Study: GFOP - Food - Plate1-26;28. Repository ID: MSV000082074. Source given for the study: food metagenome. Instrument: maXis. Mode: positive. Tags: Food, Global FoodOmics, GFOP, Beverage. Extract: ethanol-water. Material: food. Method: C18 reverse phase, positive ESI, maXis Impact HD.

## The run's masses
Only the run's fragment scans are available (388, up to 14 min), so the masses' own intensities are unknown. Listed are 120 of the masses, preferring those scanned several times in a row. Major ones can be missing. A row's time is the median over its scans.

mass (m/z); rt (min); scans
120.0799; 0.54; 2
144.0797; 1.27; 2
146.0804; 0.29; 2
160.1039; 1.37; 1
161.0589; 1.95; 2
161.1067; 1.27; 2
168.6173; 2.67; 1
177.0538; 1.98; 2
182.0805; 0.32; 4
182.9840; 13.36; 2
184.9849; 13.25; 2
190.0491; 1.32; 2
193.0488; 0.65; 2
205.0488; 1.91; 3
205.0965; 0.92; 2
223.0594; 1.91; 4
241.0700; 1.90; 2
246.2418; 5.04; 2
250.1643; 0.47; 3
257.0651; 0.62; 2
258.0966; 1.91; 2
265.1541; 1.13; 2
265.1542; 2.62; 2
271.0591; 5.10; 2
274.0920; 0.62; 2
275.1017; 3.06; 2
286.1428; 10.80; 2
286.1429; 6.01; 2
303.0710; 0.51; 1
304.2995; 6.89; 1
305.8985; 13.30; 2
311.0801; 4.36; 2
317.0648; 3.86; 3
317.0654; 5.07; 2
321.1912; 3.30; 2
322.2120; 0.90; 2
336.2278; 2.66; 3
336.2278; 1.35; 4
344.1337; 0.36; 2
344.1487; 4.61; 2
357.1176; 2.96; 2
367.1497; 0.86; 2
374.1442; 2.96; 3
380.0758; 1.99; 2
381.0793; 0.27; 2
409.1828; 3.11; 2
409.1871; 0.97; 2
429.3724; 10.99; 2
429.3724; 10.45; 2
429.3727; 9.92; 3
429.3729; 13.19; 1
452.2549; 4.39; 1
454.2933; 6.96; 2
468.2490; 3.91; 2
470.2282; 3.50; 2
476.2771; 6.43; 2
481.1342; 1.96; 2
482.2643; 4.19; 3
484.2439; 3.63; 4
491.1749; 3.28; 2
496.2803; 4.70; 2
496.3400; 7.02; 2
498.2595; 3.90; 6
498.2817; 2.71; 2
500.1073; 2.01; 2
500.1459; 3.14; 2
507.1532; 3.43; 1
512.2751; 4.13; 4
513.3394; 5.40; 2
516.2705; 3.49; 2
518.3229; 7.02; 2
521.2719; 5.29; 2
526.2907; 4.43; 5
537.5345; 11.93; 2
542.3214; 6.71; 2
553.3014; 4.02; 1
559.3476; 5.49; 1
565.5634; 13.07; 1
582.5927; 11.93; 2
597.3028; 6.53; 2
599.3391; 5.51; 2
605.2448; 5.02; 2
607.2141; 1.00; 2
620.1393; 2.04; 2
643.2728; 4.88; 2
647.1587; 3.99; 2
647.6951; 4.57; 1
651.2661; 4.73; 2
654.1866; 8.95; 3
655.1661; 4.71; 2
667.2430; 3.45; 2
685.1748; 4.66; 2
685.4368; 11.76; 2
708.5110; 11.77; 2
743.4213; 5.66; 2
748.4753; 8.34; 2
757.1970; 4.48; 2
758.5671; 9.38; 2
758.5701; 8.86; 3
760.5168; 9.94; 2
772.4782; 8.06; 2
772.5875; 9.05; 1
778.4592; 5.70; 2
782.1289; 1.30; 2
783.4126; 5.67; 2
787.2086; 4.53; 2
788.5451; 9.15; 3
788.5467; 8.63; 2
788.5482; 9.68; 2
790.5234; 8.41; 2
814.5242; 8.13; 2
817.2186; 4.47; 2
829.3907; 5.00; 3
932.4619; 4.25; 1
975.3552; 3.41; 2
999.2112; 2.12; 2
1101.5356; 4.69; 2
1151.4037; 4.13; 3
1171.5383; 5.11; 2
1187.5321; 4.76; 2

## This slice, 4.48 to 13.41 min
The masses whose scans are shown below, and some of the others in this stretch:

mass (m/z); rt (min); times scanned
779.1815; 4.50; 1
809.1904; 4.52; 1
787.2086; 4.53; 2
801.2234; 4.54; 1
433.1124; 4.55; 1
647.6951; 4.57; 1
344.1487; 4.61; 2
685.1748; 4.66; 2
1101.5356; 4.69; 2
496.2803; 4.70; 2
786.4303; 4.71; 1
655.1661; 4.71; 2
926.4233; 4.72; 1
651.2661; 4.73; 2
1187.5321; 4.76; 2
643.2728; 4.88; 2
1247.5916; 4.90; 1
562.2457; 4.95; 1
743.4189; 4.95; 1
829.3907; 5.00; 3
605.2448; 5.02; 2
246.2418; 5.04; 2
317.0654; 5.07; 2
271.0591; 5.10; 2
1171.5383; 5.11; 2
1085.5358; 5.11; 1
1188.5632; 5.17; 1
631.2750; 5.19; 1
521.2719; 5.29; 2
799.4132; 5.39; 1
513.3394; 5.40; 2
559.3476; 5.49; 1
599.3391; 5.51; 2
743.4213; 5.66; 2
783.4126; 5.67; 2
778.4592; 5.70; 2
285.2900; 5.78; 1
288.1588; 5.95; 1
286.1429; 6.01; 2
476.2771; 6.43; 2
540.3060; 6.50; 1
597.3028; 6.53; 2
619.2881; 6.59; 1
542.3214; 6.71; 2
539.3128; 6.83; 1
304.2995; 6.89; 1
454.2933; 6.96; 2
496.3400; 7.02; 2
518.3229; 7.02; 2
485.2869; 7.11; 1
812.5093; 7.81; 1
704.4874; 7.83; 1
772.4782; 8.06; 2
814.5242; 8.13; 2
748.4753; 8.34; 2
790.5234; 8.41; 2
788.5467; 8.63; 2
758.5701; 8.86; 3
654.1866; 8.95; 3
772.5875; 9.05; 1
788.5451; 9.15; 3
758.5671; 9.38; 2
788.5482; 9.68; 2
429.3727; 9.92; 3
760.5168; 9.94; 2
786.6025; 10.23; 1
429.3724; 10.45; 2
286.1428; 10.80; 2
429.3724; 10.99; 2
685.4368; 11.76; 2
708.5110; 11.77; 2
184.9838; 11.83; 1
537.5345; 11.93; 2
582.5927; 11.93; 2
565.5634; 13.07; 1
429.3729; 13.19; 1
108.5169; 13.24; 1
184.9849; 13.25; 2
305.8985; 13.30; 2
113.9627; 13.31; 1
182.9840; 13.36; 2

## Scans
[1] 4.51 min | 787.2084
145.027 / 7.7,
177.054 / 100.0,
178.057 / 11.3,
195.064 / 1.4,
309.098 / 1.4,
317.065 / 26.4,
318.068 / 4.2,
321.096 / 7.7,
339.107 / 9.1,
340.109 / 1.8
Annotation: Ion formula C37H39O19+; adduct and structure open.
Peaks: 339.107: C16H19O8+; 321.096: C16H17O7+; 317.065: C16H13O7+; 177.054: C10H9O3+; 145.027: C9H5O2+

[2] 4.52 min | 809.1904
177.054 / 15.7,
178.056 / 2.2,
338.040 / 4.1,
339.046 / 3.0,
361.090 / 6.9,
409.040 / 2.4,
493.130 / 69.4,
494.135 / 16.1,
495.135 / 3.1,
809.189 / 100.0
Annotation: C37H38NaO19+; most likely C37H38O19 as [M+Na]+. No structure assigned.
Peaks: 809.189: precursor; 361.090: C18H17O8+; 177.054: C10H9O3+

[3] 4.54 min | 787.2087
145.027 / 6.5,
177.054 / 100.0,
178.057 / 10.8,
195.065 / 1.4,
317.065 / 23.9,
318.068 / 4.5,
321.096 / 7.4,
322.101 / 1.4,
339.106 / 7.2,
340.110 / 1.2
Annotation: Comes out with scan 2, and together they fit one molecule, C37H38O19, as [M+Na]+ there and [M+H]+ here. That would make the ion C37H39O19+.
Peaks: 339.106: C16H19O8+; 321.096: C16H17O7+; 317.065: C16H13O7+; 177.054: C10H9O3+; 145.027: C9H5O2+

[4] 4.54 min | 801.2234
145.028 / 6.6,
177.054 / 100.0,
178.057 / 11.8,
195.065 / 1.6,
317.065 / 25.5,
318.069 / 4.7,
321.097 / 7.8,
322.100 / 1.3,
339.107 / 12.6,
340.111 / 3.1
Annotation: [M+H]+ of C38H40O19; a weak lead is COc1cc(C=CC(=O)OCC2OC(Oc3c(-c4ccc(O)c(OC)c4)oc4cc(O)cc(O)c4c3=O)C(OC3OC(C)C(O)C(O)C3O)C(O)C2O)ccc1O or something close to it.
Peaks: 339.107: C16H19O8+; 321.097: C16H17O7+; 317.065: C16H13O7+; 177.054: C10H9O3+; 145.028: C9H5O2+

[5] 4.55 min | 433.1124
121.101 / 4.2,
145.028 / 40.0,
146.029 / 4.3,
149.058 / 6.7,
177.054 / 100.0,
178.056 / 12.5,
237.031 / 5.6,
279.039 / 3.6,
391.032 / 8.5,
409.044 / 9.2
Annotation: Tentative composition C21H21O10+.
Peaks: 177.054: C10H9O3+; 149.058: C9H9O2+; 145.028: C9H5O2+; 121.101: C9H13+

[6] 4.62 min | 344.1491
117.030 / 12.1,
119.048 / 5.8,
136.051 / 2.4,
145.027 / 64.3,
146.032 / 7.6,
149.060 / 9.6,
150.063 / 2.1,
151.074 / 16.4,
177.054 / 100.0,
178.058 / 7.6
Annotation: [M+H]+ of n-feruloyl-3-methoxytyramine (C19H21NO5); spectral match. c1cc(C=CC(O)=NCCc2ccc(O)c(OC)c2)cc(OC)c1O.
Peaks: 177.054: C10H9O3+; 151.074: C9H11O2+; 145.027: C9H5O2+; 119.048: C8H7O+

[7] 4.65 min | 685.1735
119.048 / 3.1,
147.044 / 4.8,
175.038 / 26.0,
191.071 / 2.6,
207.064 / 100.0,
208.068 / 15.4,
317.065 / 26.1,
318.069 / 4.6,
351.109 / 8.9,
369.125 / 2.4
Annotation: Ion formula C33H33O16+; adduct and structure open.
Peaks: 317.065: C16H13O7+; 207.064: C11H11O4+; 175.038: C10H7O3+; 147.044: C9H7O2+

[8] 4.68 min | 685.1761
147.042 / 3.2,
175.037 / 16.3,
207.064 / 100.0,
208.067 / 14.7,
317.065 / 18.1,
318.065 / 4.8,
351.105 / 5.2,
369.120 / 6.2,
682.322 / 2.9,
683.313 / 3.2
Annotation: C33H33O16+; most likely C33H32O16 as [M+H]+. No structure assigned.
Candidates for C33H32O16 [M+H]+, with the chance of each: COc1cc(-c2oc3cc(O)cc(O)c3c(=O)c2OC2OC(COC(=O)C=Cc3cc(OC)c(O)c(OC)c3)C(O)C(O)C2O)ccc1O (in silico) (16%); something else (84%)
Peaks: 351.105: C17H19O8+; 317.065: C16H13O7+; 207.064: C11H11O4+; 175.037: C10H7O3+

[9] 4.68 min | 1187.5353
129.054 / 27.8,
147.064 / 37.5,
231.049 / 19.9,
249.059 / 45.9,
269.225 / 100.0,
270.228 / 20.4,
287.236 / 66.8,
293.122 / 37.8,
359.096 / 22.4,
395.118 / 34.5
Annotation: Tentative composition C55H88NaO26+. This ion alone may not settle the call.
Peaks: 395.118: C15H23O12+; 359.096: C15H19O10+; 293.122: C12H21O8+; 287.236: C20H31O+; 269.225: C20H29+; 249.059: C9H13O8+; 231.049: C9H11O7+; 147.064: C6H11O4+; 129.054: C6H9O3+

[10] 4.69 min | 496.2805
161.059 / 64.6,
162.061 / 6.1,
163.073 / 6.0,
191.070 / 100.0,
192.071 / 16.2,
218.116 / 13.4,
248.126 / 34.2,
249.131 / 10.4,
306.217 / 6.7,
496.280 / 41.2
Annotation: C28H38N3O5+; most likely C28H37N3O5 as [M+H]+. No structure assigned.
Peaks: 496.280: precursor; 248.126: C14H18NO3+; 218.116: C13H16NO2+; 191.070: C11H11O3+; 163.073: C10H11O2+; 161.059: C10H9O2+

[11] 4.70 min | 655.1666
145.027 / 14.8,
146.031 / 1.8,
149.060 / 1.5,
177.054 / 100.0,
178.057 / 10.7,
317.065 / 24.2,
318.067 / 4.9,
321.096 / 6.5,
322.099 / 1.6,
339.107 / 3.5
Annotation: [M+H]+ of C32H30O15; a weak lead is isorhamnetin 3-O-(6"-O-feruloyl)-glucoside, COc1cc(C=CC(=O)OCC2OC(Oc3c(-c4ccc(O)c(OC)c4)oc4cc(O)cc(O)c4c3=O)C(O)C(O)C2O)ccc1O or something close to it.
Candidates for C32H30O15 [M+H]+, with the chance of each: isorhamnetin 3-O-(6"-O-feruloyl)-glucoside, COc1cc(C=CC(=O)OCC2OC(Oc3c(-c4ccc(O)c(OC)c4)oc4cc(O)cc(O)c4c3=O)C(O)C(O)C2O)ccc1O (39%); COc1cc(O)c2c(=O)c(OC3OC(COC(=O)C=Cc4ccc(O)c(OC)c4)C(O)C(O)C3O)c(-c3ccc(O)c(O)c3)oc2c1 (in silico) (4%); something else (57%)
Peaks: 321.096: C16H17O7+; 317.065: C16H13O7+; 177.054: C10H9O3+; 145.027: C9H5O2+

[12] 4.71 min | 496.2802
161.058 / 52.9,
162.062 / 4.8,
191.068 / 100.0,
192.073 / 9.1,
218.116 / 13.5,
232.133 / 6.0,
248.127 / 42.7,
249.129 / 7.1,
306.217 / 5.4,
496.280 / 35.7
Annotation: C28H38N3O5+; most likely C28H37N3O5 as [M+H]+. No structure assigned.
Peaks: 496.280: precursor; 248.127: C14H18NO3+; 232.133: C14H18NO2+; 218.116: C13H16NO2+; 191.068: C11H11O3+; 161.058: C10H9O2+

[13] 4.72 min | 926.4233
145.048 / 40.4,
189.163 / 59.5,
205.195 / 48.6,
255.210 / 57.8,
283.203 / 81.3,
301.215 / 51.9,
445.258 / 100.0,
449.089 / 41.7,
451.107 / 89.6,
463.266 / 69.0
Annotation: Tentative composition C41H68NO22+.
Peaks: 463.266: C26H39O7+; 301.215: C20H29O2+; 283.203: C20H27O+; 255.210: C19H27+; 205.195: C15H25+; 189.163: C14H21+; 145.048: C6H9O4+

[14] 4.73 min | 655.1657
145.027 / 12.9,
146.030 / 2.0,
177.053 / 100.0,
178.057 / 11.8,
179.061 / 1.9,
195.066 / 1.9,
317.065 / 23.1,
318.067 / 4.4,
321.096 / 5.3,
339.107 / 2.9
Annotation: [M+H]+ of C32H30O15; a weak lead is isorhamnetin 3-O-(6"-O-feruloyl)-glucoside, COc1cc(C=CC(=O)OCC2OC(Oc3c(-c4ccc(O)c(OC)c4)oc4cc(O)cc(O)c4c3=O)C(O)C(O)C2O)ccc1O or something close to it.
Candidates for C32H30O15 [M+H]+, with the chance of each: isorhamnetin 3-O-(6"-O-feruloyl)-glucoside, COc1cc(C=CC(=O)OCC2OC(Oc3c(-c4ccc(O)c(OC)c4)oc4cc(O)cc(O)c4c3=O)C(O)C(O)C2O)ccc1O (39%); COc1cc(O)c2c(=O)c(OC3OC(COC(=O)C=Cc4ccc(O)c(OC)c4)C(O)C(O)C3O)c(-c3ccc(O)c(O)c3)oc2c1 (in silico) (4%); something else (57%)
Peaks: 321.096: C16H17O7+; 317.065: C16H13O7+; 177.053: C10H9O3+; 145.027: C9H5O2+

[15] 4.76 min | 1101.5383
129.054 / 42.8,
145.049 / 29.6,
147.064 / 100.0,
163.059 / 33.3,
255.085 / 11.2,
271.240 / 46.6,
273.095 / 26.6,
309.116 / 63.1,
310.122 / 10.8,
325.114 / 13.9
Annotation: C50H85O26+; most likely C50H84O26 as [M+H]+. No structure assigned. Class: Prenol lipids.
Candidates for C50H84O26 [M+H]+, with the chance of each: C=CC(C)(CCC=C(C)CCC=C(C)CCC=C(C)COC1OC(COC2OC(C)C(O)C(O)C2O)C(O)C(O)C1OC1OC(CO)C(O)C(O)C1O)OC1OC(CO)C(O)C(O)C1OC1OC(CO)C(O)C(O)C1O (20%); Capsianoside III, C=CC(C)(CCC=C(C)CCC=C(C)CCC=C(C)COC1OC(CO)C(O)C(O)C1OC1OC(COC2OC(C)C(O)C(O)C2O)C(O)C(O)C1O)OC1OC(CO)C(O)C(O)C1OC1OC(CO)C(O)C(O)C1O (17%); C=CC(C)(CCC=C(C)CCC=C(C)CCC=C(C)COC1OC(COC2OC(C)C(O)C(O)C2O)C(O)C(O)C1OC1OC(CO)C(O)C(O)C1O)OC1OC(CO)C(OC2OC(CO)C(O)C(O)C2O)C(O)C1O (5%); C=CC(C)(CCC=C(C)CCC=C(C)C(O)CC=C(C)COC1OC(COC2OC(C)C(O)C(O)C2O)C(OC2OC(C)C(O)C(O)C2O)C(O)C1O)OC1OC(CO)C(O)C(O)C1OC1OC(CO)C(O)C(O)C1O (4%); something else (54%)
Peaks: 325.114: C12H21O10+; 309.116: C12H21O9+; 273.095: C12H17O7+; 271.240: C20H31+; 255.085: C12H15O6+; 163.059: C6H11O5+; 147.064: C6H11O4+; 145.049: C6H9O4+; 129.054: C6H9O3+

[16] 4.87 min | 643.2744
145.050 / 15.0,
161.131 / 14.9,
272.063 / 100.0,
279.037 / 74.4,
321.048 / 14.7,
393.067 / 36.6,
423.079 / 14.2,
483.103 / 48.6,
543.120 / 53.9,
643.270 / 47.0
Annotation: C35H39N4O8+; most likely C35H38N4O8 as [M+H]+. No structure assigned. A better scan would help confirm this.
Candidates for C35H38N4O8 [M+H]+, with the chance of each: Ep-PxB-6, C=CC1=C(C)C(=Cc2[nH]c(C3c4[nH]c(Cc5[nH]c(C=O)c(C)c5CCO)c(C)c4C(=O)C3C(=O)OC)c(CCC(=O)O)c2C)NC1=O (17%); something else (83%)
Peaks: 643.270: precursor; 483.103: C28H19O8+; 423.079: C21H15N2O8+; 393.067: C20H13N2O7+; 321.048: C17H9N2O5+; 272.063: C13H10N3O4+; 161.131: C12H17+

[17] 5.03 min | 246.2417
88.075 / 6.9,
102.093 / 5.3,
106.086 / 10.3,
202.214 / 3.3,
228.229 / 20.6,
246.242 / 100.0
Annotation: Ion formula C14H32NO2+; adduct and structure open.
Peaks: 246.242: precursor; 228.229: C14H30NO+ (H2O lost); 202.214: C12H28NO+ (C2H4O lost)

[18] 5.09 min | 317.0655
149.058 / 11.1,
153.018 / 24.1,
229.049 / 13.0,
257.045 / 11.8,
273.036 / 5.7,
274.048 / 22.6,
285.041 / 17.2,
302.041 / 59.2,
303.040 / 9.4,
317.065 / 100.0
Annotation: Ion formula C16H13O7+; adduct and structure open.
Peaks: 317.065: precursor; 273.036: C14H9O6+ (C2H4O lost); 229.049: C13H9O4+ (C3H4O3 lost); 153.018: C7H5O4+; 149.058: C9H9O2+

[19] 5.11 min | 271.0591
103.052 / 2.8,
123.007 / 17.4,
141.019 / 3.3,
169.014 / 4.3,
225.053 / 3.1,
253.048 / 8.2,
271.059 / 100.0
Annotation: Ion formula C15H11O5+; adduct and structure open. A better scan would help confirm this.
Peaks: 271.059: precursor; 253.048: C15H9O4+ (H2O lost); 225.053: C14H9O3+ (CH2O2 lost)

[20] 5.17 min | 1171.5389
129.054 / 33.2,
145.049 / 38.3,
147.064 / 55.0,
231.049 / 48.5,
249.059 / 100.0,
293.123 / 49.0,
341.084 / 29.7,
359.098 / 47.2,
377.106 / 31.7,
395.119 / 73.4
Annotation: Ion formula C53H87O28+; adduct and structure open.
Peaks: 395.119: C15H23O12+; 377.106: C15H21O11+; 359.098: C15H19O10+; 341.084: C15H17O9+; 293.123: C12H21O8+; 249.059: C9H13O8+; 231.049: C9H11O7+; 147.064: C6H11O4+; 145.049: C6H9O4+; 129.054: C6H9O3+

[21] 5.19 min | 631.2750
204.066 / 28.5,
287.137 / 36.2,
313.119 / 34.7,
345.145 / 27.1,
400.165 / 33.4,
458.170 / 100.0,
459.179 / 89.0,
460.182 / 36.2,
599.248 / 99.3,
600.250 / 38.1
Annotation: Tentatively C=CC1=C(C)C(=Cc2[nH]c(C3c4[nH]c(CC5NC(=O)C(C)=C5CCO)c(C)c4C(=O)C3C(=O)OC)c(CCC(=O)O)c2C)NC1=O (C34H38N4O8, [M+H]+). Class: Tetrapyrroles and derivatives.
Candidates for C34H38N4O8 [M+H]+, with the chance of each: C=CC1=C(C)C(=Cc2[nH]c(C3c4[nH]c(CC5NC(=O)C(C)=C5CCO)c(C)c4C(=O)C3C(=O)OC)c(CCC(=O)O)c2C)NC1=O (65%); C=CC1=C(C)C(c2[nH]c(C3c4[nH]c(Cc5[nH]c(C=O)c(C)c5CCO)c(C)c4C(=O)C3C(=O)OC)c(CCC(=O)O)c2C)NC1=O (4%); something else (31%)
Peaks: 599.248: C33H35N4O7+ (CH4O lost); 459.179: C28H27O6+; 400.165: C24H22N3O3+; 345.145: C23H21O3+; 313.119: C22H17O2+; 287.137: C16H19N2O3+

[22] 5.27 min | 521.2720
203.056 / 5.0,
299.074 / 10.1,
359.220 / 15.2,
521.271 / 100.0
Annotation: C26H42NaO9+; most likely C26H42O9 as [M+Na]+. No structure assigned.
Peaks: 521.271: precursor; 359.220: C22H31O4+

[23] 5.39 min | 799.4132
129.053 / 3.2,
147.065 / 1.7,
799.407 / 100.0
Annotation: [M+Na]+ of C38H64O16; a weak lead is Hexsose + Hexsose-deoxyHexose + C20H32, C=CC(C)(CCC=C(C)CCC=C(C)CCC=C(C)COC1OC(CO)C(O)C(O)C1O)OC1OC(CO)C(OC2OC(C)C(O)C(O)C2O)C(O)C1O or something close to it. This ion alone may not settle the call.
Peaks: 799.407: precursor; 147.065: C6H11O4+; 129.053: C6H9O3+

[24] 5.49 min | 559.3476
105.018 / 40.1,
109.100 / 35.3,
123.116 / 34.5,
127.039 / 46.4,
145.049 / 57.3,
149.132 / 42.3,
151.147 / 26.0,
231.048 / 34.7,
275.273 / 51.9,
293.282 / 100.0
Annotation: Tentative composition C29H51O10+.
Peaks: 293.282: C20H37O+; 275.273: C20H35+; 231.048: C9H11O7+; 151.147: C11H19+; 149.132: C11H17+; 145.049: C6H9O4+; 127.039: C6H7O3+; 123.116: C9H15+; 109.100: C8H13+; 105.018: C3H5O4+

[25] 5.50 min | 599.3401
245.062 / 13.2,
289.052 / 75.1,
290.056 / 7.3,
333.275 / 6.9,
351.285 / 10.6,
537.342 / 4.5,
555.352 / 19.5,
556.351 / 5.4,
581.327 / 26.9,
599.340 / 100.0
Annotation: Precursor loses H2O to 581.327, CO2 to 555.352. Tentative formulas, best first: C30H48N4NaO7+, score 0.27. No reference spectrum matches.

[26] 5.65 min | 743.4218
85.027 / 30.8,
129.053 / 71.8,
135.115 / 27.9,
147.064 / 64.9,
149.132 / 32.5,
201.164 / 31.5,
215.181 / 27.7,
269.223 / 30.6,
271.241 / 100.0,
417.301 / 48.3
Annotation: C38H63O14+; most likely C38H62O14 as [M+H]+. No structure assigned.
Peaks: 271.241: C20H31+; 269.223: C20H29+; 201.164: C15H21+; 149.132: C11H17+; 147.064: C6H11O4+; 135.115: C10H15+; 129.053: C6H9O3+; 85.027: C4H5O2+

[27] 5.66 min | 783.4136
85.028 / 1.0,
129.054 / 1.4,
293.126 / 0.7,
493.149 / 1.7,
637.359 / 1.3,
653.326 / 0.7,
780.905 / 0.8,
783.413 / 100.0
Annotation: C38H64NaO15+; most likely C38H64O15 as [M+Na]+. No structure assigned. This ion alone may not settle the call.
Peaks: 783.413: precursor; 637.359: C34H53O11+; 129.054: C6H9O3+; 85.028: C4H5O2+

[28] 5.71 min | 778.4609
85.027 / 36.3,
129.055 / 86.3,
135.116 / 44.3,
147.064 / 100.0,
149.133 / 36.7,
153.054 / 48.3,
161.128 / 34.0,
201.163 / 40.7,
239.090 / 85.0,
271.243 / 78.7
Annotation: Elutes with scan 27, and the two masses fit one molecule, C38H64O15, as [M+Na]+ there and [M+NH4]+ here. The ion is then C38H68NO15+.
Peaks: 239.090: C12H15O5+; 201.163: C15H21+; 153.054: C8H9O3+; 147.064: C6H11O4+; 135.116: C10H15+; 129.055: C6H9O3+; 85.027: C4H5O2+

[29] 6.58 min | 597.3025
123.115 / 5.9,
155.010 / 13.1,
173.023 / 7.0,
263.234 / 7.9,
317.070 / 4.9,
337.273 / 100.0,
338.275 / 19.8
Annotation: Tentatively the lipid LPI 18:2 (C27H49O12P, [M+H]+).
Peaks: 337.273: C21H37O3+; 263.234: C18H31O+; 155.010: C3H8O5P+; 123.115: C9H15+

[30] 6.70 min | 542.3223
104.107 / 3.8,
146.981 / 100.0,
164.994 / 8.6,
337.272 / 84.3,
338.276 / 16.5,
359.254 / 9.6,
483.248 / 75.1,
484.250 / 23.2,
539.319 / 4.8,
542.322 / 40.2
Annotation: C26H50NNaO7P+; most likely C26H50NO7P as [M+Na]+. No structure assigned.
Peaks: 542.322: precursor; 483.248: C23H41NaO7P+ (C3H9N lost); 337.272: C21H37O3+; 146.981: C2H5NaO4P+

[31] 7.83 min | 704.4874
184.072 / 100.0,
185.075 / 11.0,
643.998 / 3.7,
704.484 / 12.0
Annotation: Tentatively the lipid PS 31:0 (C37H72NO10P, [M+H-H2O]+).
Peaks: 704.484: precursor; 184.072: C5H15NO4P+

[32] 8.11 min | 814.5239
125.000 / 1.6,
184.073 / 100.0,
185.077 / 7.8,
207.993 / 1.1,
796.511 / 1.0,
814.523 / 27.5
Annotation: Tentative composition C43H77NO11P+.
Peaks: 814.523: precursor; 184.073: C5H15NO4P+

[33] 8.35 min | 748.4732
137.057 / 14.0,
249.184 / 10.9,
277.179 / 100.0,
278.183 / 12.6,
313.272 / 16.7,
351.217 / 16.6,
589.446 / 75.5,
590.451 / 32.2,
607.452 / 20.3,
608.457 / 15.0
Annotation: Tentative composition C38H71NO11P+.
Peaks: 608.457: C32H67NO7P+; 607.452: C36H63O7+; 589.446: C36H61O6+; 313.272: C19H37O3+; 277.179: C17H25O3+; 249.184: C16H25O2+; 137.057: C8H9O2+

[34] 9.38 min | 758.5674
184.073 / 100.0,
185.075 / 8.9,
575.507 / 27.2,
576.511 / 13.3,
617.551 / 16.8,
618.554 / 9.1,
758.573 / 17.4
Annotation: Tentative composition C42H81NO8P+.
Peaks: 618.554: C36H77NO4P+; 617.551: C40H73O4+

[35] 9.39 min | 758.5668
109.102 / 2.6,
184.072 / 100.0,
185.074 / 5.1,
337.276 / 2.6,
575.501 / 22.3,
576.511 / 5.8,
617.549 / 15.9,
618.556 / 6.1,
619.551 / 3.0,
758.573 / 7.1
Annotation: Tentative composition C42H81NO8P+. A better scan would help confirm this.
Peaks: 758.573: precursor; 618.556: C36H77NO4P+; 617.549: C40H73O4+; 575.501: C37H67O4+; 184.072: C5H15NO4P+

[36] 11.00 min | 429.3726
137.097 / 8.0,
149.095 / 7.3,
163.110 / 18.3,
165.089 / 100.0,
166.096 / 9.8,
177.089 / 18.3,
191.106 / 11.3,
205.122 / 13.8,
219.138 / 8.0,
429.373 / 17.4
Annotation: C29H49O2+; most likely C29H48O2 as [M+H]+. No structure assigned.
Peaks: 429.373: precursor; 219.138: C14H19O2+; 205.122: C13H17O2+; 191.106: C12H15O2+; 177.089: C11H13O2+; 165.089: C10H13O2+; 163.110: C11H15O+; 149.095: C10H13O+

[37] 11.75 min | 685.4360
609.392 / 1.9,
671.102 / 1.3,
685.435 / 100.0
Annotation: Tentative composition C42H63NaO4P+. This ion alone may not settle the call.

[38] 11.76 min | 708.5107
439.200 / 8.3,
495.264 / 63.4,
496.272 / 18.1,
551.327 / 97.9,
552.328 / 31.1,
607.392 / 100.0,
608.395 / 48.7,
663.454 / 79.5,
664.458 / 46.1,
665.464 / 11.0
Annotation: Precursor loses C2H7N to 663.454. Tentative formulas, best first: C37H75NO9P+, score 0.10. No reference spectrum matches.

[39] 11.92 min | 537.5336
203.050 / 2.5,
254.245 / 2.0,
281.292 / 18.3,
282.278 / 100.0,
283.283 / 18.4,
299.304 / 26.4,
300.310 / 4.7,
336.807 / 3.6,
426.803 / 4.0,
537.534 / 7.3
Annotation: [M+H]+ of C34H68N2O2; a weak lead is N-[2-(hexadecanoylamino)ethyl]hexadecanamide, CCCCCCCCCCCCCCCC(=O)NCCNC(=O)CCCCCCCCCCCCCCC or something close to it.
Peaks: 537.534: precursor; 299.304: C18H39N2O+; 282.278: C18H36NO+; 281.292: C18H37N2+

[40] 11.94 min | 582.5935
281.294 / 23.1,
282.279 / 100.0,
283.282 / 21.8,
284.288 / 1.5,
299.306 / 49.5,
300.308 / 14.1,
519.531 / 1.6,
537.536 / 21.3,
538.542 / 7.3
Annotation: [M+NH4]+ of C36H72N2O2; probably N-[2-(hexadecanoylamino)ethyl]octadecanamide, CCCCCCCCCCCCCCCCCC(=O)NCCNC(=O)CCCCCCCCCCCCCCC or a near isomer.
Peaks: 537.536: C34H69N2O2+ (C2H7N lost); 299.306: C18H39N2O+; 282.279: C18H36NO+; 281.294: C18H37N2+

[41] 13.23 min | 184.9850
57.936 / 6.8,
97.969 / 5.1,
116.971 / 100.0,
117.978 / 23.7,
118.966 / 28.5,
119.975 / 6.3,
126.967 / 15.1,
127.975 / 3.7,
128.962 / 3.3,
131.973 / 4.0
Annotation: Reads as inorganic or metal-containing ion.

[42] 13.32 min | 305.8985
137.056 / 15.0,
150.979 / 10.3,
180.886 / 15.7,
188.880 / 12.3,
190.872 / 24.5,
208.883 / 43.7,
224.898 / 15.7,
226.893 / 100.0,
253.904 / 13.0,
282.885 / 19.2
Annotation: Reads as inorganic or metal-containing ion.

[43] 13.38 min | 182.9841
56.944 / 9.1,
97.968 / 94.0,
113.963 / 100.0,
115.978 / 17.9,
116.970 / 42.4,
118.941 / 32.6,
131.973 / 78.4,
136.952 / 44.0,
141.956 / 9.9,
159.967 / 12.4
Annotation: Reads as inorganic or metal-containing ion.

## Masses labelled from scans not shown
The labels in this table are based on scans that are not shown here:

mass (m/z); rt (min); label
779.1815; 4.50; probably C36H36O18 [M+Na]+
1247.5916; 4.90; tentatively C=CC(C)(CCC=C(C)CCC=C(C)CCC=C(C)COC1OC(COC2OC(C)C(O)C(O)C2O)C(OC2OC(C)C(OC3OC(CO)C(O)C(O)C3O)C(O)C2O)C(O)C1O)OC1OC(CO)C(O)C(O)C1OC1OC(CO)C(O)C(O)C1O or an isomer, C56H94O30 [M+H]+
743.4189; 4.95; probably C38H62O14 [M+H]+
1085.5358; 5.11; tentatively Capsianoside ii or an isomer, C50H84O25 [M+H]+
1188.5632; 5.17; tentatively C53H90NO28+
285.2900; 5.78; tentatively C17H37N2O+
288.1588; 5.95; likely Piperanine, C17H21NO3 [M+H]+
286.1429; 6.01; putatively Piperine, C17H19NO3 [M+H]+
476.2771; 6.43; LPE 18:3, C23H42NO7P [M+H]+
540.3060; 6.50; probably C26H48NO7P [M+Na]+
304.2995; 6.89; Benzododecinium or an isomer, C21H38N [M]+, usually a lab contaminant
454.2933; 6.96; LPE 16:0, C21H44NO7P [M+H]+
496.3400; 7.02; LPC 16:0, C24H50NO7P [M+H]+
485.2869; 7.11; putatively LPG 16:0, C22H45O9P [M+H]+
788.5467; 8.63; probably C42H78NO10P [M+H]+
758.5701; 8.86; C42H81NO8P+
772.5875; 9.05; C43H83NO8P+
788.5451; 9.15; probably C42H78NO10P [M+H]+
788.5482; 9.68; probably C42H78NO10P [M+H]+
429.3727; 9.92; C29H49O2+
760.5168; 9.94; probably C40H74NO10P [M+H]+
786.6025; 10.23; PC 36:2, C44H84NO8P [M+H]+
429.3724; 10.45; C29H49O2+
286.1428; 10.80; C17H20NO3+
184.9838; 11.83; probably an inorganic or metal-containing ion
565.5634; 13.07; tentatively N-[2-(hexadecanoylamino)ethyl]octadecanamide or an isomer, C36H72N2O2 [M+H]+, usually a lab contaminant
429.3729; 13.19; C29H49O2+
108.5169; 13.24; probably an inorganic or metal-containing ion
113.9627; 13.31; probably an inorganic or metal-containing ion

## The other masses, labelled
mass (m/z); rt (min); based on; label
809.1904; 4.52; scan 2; probably C37H38O19 [M+Na]+
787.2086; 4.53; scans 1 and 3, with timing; probably [M+H]+ of the molecule that gives 809.1904 (C37H38O19)
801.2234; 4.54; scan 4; tentatively COc1cc(C=CC(=O)OCC2OC(Oc3c(-c4ccc(O)c(OC)c4)oc4cc(O)cc(O)c4c3=O)C(OC3OC(C)C(O)C(O)C3O)C(O)C2O)ccc1O or an isomer, C38H40O19 [M+H]+
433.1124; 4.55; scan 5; tentatively C21H21O10+
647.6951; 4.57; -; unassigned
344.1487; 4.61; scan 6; putatively n-feruloyl-3-methoxytyramine, C19H21NO5 [M+H]+
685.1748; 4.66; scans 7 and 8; probably C33H32O16 [M+H]+
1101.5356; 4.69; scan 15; probably C50H84O26 [M+H]+
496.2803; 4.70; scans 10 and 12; probably C28H37N3O5 [M+H]+
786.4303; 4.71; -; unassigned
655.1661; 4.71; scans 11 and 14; tentatively isorhamnetin 3-O-(6"-O-feruloyl)-glucoside or an isomer, C32H30O15 [M+H]+
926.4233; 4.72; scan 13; tentatively C41H68NO22+
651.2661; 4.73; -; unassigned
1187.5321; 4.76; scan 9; tentatively C55H88NaO26+
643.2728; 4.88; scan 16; probably C35H38N4O8 [M+H]+
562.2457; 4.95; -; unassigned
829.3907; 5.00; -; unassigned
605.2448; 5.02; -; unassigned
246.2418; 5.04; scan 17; C14H32NO2+
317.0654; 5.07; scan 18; C16H13O7+
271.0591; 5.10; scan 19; probably C15H11O5+
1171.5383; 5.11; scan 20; C53H87O28+
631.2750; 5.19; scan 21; tentatively C=CC1=C(C)C(=Cc2[nH]c(C3c4[nH]c(CC5NC(=O)C(C)=C5CCO)c(C)c4C(=O)C3C(=O)OC)c(CCC(=O)O)c2C)NC1=O, C34H38N4O8 [M+H]+
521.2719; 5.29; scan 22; probably C26H42O9 [M+Na]+
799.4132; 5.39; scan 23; tentatively Hexsose + Hexsose-deoxyHexose + C20H32 or an isomer, C38H64O16 [M+Na]+
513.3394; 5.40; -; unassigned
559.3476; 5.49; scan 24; tentatively C29H51O10+
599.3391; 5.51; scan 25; unassigned
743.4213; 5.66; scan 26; probably C38H62O14 [M+H]+
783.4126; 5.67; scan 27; probably C38H64O15 [M+Na]+
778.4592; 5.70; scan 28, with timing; probably [M+NH4]+ of the molecule that gives 783.4126 (C38H64O15)
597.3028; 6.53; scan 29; tentatively LPI 18:2, C27H49O12P [M+H]+
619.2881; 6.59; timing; probably [M+Na]+ of the molecule that gives 597.3028 (tentatively LPI 18:2)
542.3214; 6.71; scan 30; probably C26H50NO7P [M+Na]+
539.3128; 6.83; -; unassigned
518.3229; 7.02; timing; probably [M+Na]+ of the molecule that gives 496.3400 (LPC 16:0)
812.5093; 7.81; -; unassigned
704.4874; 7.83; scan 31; tentatively PS 31:0, C37H72NO10P [M+H-H2O]+
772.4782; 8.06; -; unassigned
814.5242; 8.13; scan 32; tentatively C43H77NO11P+
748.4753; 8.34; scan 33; tentatively C38H71NO11P+
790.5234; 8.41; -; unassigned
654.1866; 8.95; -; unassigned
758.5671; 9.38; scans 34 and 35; tentatively C42H81NO8P+
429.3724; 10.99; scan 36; probably C29H48O2 [M+H]+
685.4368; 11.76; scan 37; tentatively C42H63NaO4P+
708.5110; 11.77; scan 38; unassigned
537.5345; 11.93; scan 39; tentatively N-[2-(hexadecanoylamino)ethyl]hexadecanamide or an isomer, C34H68N2O2 [M+H]+, usually a lab contaminant
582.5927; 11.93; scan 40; likely N-[2-(hexadecanoylamino)ethyl]octadecanamide or an isomer, C36H72N2O2 [M+NH4]+, usually a lab contaminant
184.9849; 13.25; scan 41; probably an inorganic or metal-containing ion
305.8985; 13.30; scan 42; probably an inorganic or metal-containing ion
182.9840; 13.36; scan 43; probably an inorganic or metal-containing ion

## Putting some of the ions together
- At 4.52 min, 2 masses probably come from one molecule, C37H38O19: 809.1904 [M+Na]+ and 787.2086 [M+H]+.
- At 5.67 min, 2 masses probably come from one molecule, C38H64O15: 783.4126 [M+Na]+ and 778.4592 [M+NH4]+.
- At 6.53 min, 2 masses probably come from one molecule, tentatively LPI 18:2 (C27H49O12P): 597.3028 [M+H]+ and 619.2881 [M+Na]+.
- At 7.02 min, 2 masses probably come from one molecule, LPC 16:0 (C24H50NO7P): 496.3400 [M+H]+ and 518.3229 [M+Na]+.